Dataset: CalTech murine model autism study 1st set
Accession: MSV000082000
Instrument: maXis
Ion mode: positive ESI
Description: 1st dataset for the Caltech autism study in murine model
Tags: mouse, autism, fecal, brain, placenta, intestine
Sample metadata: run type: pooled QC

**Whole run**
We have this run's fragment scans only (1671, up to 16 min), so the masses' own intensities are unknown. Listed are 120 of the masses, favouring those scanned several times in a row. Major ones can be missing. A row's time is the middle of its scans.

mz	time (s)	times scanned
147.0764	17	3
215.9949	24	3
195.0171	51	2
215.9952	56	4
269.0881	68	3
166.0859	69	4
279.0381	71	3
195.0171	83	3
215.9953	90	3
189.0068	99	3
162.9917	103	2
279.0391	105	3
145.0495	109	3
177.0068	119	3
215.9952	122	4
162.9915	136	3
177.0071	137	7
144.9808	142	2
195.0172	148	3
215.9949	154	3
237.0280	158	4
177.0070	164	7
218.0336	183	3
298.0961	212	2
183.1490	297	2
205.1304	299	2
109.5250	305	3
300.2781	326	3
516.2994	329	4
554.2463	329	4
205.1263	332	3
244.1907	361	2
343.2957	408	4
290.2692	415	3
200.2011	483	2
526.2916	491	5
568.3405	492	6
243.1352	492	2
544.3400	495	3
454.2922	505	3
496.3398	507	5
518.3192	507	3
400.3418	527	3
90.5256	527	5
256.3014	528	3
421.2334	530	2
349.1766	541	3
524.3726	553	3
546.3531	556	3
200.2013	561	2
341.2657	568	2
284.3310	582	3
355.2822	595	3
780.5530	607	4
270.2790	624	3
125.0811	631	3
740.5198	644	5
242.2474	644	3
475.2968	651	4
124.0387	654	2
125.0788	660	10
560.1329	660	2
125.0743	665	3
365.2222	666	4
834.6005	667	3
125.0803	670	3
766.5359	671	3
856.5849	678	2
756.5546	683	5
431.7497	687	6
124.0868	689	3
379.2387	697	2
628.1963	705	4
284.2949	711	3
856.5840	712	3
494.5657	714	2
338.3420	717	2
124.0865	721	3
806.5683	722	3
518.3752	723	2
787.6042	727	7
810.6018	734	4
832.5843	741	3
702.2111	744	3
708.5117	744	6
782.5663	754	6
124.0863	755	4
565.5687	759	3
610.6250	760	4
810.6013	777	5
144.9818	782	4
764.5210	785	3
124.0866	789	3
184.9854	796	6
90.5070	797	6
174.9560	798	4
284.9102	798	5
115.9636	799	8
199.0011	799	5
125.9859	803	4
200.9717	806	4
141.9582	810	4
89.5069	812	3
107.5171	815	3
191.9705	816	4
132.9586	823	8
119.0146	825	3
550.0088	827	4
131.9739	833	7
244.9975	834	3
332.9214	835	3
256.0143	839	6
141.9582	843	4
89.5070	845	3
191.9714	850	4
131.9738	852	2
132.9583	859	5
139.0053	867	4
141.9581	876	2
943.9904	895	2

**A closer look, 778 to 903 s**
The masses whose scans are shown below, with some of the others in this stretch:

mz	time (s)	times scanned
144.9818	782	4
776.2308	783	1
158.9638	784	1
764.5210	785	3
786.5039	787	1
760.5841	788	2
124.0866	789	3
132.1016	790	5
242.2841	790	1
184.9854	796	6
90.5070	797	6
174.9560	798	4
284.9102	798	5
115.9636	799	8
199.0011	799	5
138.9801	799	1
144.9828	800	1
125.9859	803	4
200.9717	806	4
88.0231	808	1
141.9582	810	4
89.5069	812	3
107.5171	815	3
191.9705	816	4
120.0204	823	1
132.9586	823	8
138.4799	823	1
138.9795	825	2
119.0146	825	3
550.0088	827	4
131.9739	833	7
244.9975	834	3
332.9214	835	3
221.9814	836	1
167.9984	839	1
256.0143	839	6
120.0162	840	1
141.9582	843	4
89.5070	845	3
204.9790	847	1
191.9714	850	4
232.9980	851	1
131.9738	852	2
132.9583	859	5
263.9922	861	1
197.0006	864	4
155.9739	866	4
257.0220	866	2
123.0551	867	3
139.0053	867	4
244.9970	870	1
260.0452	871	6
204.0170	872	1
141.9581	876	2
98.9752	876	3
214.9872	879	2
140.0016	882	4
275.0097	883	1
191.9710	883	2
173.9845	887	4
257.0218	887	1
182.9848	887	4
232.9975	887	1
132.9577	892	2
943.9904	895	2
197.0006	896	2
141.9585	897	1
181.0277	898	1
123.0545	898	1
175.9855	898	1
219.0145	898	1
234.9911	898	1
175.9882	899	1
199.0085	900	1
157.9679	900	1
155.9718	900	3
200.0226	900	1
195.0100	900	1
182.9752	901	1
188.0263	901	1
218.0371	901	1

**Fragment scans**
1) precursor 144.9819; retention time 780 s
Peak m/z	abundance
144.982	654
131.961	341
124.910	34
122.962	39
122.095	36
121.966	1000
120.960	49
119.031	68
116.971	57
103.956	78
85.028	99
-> Reads as inorganic or metal-containing ion.

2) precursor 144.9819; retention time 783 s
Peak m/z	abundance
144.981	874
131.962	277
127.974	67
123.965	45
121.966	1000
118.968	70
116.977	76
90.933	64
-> Reads as inorganic or metal-containing ion.

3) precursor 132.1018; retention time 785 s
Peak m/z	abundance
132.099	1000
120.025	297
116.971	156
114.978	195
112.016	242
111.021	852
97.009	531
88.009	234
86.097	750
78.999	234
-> Mass differences fit CH2O2 to 86.097. No formula scored well. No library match.

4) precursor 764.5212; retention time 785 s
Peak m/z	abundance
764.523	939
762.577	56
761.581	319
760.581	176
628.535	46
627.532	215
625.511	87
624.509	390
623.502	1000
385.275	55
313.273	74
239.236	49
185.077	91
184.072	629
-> The ion is C43H75NO8P+. Class: Glycerophospholipids.
Assigned peaks: 764.523 = precursor | 627.532 = C41H71O4+ | 624.509 = C37H71NO4P+ | 623.502 = C41H67O4+ | 313.273 = C19H37O3+ | 239.236 = C16H31O+ | 184.072 = C5H15NO4P+

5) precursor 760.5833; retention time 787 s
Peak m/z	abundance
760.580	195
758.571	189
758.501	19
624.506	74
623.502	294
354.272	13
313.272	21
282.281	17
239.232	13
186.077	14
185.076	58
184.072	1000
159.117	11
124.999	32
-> PC 34:1, C42H82NO8P, [M+H]+; phosphatidylcholine by its class-specific fragments.
Assigned peaks: 760.580 = precursor | 184.072 = C5H15NO4P+

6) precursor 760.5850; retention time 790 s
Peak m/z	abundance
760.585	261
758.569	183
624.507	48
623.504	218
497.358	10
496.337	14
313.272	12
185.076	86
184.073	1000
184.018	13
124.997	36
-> phosphatidylcholine; PC 34:1; C42H82NO8P; [M+H]+.
Assigned peaks: 760.585 = precursor | 623.504 = C41H67O4+ | 184.073 = C5H15NO4P+

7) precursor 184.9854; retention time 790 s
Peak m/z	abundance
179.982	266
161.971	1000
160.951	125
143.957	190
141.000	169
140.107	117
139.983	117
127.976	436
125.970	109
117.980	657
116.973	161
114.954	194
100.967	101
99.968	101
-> Reads as inorganic or metal-containing ion.

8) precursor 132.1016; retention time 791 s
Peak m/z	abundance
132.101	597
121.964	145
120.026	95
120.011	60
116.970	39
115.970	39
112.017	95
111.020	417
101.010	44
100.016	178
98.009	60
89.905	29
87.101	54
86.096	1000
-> Tentatively Leucine, CC(C)CC(N)C(=O)O or a related isomer (C6H13NO2, [M+H]+). Class: Carboxylic acids and derivatives.
Assigned peaks: 132.101 = precursor | 86.096 = C5H12N+ (CH2O2 lost)

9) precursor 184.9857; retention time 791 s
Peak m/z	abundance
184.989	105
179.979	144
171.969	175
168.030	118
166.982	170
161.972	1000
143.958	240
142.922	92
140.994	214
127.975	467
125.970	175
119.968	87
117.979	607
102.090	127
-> Reads as inorganic or metal-containing ion.

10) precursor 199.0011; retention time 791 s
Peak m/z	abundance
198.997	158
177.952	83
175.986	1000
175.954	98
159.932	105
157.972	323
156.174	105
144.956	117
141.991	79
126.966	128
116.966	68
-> Reads as inorganic or metal-containing ion.

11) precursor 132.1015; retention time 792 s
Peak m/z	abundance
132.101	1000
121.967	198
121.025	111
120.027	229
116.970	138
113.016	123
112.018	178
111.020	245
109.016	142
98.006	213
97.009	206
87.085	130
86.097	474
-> The ion is C6H14NO2+. Much of the strong signal is not assigned to this ion.

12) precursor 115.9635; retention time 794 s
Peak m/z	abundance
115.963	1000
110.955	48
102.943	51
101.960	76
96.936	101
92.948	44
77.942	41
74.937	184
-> Reads as inorganic or metal-containing ion.

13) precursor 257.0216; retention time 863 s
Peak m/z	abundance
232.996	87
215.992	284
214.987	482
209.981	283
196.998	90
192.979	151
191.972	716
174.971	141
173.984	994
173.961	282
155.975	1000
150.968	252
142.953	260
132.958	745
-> Reads as inorganic or metal-containing ion.

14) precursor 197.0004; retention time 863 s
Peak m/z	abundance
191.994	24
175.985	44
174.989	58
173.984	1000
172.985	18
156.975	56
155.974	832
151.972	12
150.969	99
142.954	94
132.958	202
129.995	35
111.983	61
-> Reads as inorganic or metal-containing ion.

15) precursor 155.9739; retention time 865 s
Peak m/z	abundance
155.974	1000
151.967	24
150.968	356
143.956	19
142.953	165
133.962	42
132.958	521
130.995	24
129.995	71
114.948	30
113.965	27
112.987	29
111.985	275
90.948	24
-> Reads as inorganic or metal-containing ion.

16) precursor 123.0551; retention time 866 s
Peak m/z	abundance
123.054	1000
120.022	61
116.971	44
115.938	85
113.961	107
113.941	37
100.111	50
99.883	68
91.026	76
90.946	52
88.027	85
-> Best ion formula, uncertain: C6H7N2O+.

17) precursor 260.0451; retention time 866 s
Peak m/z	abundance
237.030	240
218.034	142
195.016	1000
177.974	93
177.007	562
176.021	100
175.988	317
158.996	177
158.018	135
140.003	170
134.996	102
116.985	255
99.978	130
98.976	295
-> Probably not a sample metabolite as such: calcium adduct ion, CaC8H14NO6+. A better scan would help confirm this.

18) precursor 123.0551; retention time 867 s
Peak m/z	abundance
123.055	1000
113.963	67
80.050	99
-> Likely formula C6H6N2O ([M+H]+, ion C6H7N2O+).
Structure candidates for C6H6N2O [M+H]+, most likely first: Nicotinamide, NC(=O)c1cccnc1 21% | Isonicotinamide, NC(=O)c1ccncc1 6% | 4H-pyrrolo[1,2-e][1,2,5]oxadiazine, C1=NOc2cccn2C1 3% | none of these 70%
Assigned peaks: 123.055 = precursor | 80.050 = C5H6N+ (HNCO lost)

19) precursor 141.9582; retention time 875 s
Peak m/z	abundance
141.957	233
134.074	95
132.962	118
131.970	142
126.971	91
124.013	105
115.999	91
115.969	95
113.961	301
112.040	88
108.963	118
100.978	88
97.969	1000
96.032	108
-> Reads as inorganic or metal-containing ion.

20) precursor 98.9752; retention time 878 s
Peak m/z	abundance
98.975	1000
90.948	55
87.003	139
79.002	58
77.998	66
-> Best ion formula, uncertain: H3O4S+. Possibly formed in the source.

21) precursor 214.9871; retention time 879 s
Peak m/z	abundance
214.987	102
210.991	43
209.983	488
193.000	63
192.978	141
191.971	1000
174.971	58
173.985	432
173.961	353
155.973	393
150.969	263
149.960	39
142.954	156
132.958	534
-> Reads as inorganic or metal-containing ion.

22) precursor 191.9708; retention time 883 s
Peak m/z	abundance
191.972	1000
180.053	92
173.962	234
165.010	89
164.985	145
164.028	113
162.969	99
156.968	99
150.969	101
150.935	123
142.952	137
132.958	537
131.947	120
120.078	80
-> Best ion formula, uncertain: C5H4Cl2N3O+. A better scan would help confirm this.

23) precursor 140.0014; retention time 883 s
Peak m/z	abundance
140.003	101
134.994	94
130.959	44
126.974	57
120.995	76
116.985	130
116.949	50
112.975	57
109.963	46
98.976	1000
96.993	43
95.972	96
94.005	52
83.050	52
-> Reads as inorganic or metal-containing ion.

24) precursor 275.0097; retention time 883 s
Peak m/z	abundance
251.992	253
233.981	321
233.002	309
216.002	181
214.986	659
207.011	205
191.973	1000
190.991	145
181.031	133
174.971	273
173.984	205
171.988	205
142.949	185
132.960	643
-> Best ion formula, uncertain: C9H9Cl2N4O2+. This ion alone may not settle the call.

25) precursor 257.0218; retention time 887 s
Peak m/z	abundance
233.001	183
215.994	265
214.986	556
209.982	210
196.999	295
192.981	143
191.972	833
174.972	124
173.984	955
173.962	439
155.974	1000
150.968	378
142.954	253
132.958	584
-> Reads as inorganic or metal-containing ion.

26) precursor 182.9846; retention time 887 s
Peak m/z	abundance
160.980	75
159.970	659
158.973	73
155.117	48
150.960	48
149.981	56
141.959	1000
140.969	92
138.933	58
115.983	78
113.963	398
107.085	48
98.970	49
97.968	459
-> Reads as inorganic or metal-containing ion.

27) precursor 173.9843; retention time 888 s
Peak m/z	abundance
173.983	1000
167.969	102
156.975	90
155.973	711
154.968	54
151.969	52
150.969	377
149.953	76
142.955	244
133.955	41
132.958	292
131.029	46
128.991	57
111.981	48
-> Reads as inorganic or metal-containing ion.

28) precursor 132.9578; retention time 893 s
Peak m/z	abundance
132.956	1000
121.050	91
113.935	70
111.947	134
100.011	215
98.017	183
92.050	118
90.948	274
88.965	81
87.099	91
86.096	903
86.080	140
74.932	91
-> Probably not a sample metabolite as such: iron adduct ion, FeC2H5O3+. A better scan would help confirm this.

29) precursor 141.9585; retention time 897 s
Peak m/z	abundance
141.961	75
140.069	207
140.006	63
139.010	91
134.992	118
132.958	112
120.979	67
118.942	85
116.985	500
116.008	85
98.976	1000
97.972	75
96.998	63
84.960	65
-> Reads as inorganic or metal-containing ion.

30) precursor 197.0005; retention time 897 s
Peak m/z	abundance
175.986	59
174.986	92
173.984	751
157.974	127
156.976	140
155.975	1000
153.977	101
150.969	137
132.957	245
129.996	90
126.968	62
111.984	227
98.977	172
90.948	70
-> Reads as inorganic or metal-containing ion.

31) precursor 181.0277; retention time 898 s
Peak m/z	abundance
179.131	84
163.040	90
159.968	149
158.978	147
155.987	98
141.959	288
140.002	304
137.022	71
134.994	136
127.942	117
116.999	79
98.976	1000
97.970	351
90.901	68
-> Reads as inorganic or metal-containing ion. A better scan would help confirm this.

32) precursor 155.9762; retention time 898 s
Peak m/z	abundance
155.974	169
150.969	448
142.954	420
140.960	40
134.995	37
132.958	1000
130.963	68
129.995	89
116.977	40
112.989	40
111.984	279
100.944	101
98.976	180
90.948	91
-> Reads as inorganic or metal-containing ion.

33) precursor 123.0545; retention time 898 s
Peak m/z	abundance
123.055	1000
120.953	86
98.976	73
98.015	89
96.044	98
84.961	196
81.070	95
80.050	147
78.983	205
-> The ion is C6H7N2O+. A better scan would help confirm this.

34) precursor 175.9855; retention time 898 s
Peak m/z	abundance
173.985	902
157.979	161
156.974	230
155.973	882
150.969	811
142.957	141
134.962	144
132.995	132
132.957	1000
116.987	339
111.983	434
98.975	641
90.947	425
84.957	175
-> Reads as inorganic or metal-containing ion.

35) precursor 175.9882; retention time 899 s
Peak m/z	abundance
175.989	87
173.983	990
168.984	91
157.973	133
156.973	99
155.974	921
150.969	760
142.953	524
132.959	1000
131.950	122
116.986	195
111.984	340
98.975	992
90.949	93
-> Reads as inorganic or metal-containing ion.

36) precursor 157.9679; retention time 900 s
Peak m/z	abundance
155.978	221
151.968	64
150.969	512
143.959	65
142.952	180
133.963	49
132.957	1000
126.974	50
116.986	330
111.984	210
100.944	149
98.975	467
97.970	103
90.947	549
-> Reads as inorganic or metal-containing ion.

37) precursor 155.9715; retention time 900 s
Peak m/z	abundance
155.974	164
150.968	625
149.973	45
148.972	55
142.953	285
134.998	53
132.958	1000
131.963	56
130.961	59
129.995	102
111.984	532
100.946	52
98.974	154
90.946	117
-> Reads as inorganic or metal-containing ion.

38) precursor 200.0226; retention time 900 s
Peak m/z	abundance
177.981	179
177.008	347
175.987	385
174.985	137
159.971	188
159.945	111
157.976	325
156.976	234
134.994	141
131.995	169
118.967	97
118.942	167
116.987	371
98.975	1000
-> Reads as inorganic or metal-containing ion. A better scan would help confirm this.

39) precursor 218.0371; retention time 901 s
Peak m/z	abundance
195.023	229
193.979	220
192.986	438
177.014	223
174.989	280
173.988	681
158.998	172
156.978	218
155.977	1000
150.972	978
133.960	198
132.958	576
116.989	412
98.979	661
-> Reads as inorganic or metal-containing ion. A better scan would help confirm this.

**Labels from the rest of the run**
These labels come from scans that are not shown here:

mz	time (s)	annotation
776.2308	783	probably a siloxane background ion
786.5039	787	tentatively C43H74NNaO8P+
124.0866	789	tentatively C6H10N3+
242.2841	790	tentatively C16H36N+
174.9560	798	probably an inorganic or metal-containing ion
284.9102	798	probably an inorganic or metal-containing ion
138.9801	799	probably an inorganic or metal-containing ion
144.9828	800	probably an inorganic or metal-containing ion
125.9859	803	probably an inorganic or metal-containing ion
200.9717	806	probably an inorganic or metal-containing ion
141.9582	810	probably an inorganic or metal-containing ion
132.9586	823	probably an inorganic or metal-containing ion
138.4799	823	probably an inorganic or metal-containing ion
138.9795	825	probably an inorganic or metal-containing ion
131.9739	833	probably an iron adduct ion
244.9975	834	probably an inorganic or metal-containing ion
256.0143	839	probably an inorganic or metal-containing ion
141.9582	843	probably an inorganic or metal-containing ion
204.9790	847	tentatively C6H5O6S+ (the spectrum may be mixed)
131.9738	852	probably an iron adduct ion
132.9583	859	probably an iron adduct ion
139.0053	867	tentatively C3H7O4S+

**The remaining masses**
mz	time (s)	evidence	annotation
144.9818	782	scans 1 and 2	probably an inorganic or metal-containing ion
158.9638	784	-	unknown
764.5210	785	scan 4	C43H75NO8P+
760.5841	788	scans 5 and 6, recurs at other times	PC 34:1, C42H82NO8P [M+H]+ (perhaps background, or a peak's tail)
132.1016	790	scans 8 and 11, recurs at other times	tentatively Leucine or an isomer, C6H13NO2 [M+H]+ (perhaps background, or a peak's tail)
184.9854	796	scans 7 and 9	probably an inorganic or metal-containing ion
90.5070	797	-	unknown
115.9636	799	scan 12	probably an inorganic or metal-containing ion
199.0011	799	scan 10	probably an inorganic or metal-containing ion
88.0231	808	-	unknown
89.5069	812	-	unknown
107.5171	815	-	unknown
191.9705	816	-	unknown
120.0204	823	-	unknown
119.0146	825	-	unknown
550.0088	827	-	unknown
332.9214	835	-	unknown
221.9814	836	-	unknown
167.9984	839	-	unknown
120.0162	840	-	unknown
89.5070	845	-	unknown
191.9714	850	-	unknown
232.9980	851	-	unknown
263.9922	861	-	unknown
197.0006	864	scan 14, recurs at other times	probably an inorganic or metal-containing ion (perhaps background, or a peak's tail)
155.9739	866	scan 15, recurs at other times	probably an inorganic or metal-containing ion (perhaps background, or a peak's tail)
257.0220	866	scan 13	probably an inorganic or metal-containing ion
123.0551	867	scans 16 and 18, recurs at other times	probably C6H6N2O [M+H]+ (perhaps background, or a peak's tail)
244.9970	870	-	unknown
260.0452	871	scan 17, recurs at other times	probably a calcium adduct ion (perhaps background, or a peak's tail)
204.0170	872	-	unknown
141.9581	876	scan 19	probably an inorganic or metal-containing ion
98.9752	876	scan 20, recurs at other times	tentatively H3O4S+ (perhaps background, or a peak's tail)
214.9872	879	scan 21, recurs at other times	probably an inorganic or metal-containing ion (perhaps background, or a peak's tail)
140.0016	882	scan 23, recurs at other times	probably an inorganic or metal-containing ion (perhaps background, or a peak's tail)
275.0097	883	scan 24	tentatively C9H9Cl2N4O2+
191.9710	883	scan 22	tentatively C5H4Cl2N3O+
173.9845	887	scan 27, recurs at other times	probably an inorganic or metal-containing ion (perhaps background, or a peak's tail)
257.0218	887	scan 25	probably an inorganic or metal-containing ion
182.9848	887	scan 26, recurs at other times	probably an inorganic or metal-containing ion (perhaps background, or a peak's tail)
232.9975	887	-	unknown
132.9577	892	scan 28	probably an iron adduct ion
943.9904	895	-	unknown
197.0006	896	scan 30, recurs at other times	probably an inorganic or metal-containing ion (perhaps background, or a peak's tail)
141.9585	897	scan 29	probably an inorganic or metal-containing ion
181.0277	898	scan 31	probably an inorganic or metal-containing ion
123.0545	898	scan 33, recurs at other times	probably C6H7N2O+ (perhaps background, or a peak's tail)
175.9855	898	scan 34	probably an inorganic or metal-containing ion
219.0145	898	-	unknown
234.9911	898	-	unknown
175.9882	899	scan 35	probably an inorganic or metal-containing ion
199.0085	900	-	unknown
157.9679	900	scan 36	probably an inorganic or metal-containing ion
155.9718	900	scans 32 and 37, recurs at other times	probably an inorganic or metal-containing ion (perhaps background, or a peak's tail)
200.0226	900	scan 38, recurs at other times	probably an inorganic or metal-containing ion (perhaps background, or a peak's tail)
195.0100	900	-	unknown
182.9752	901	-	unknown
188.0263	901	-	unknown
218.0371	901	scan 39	probably an inorganic or metal-containing ion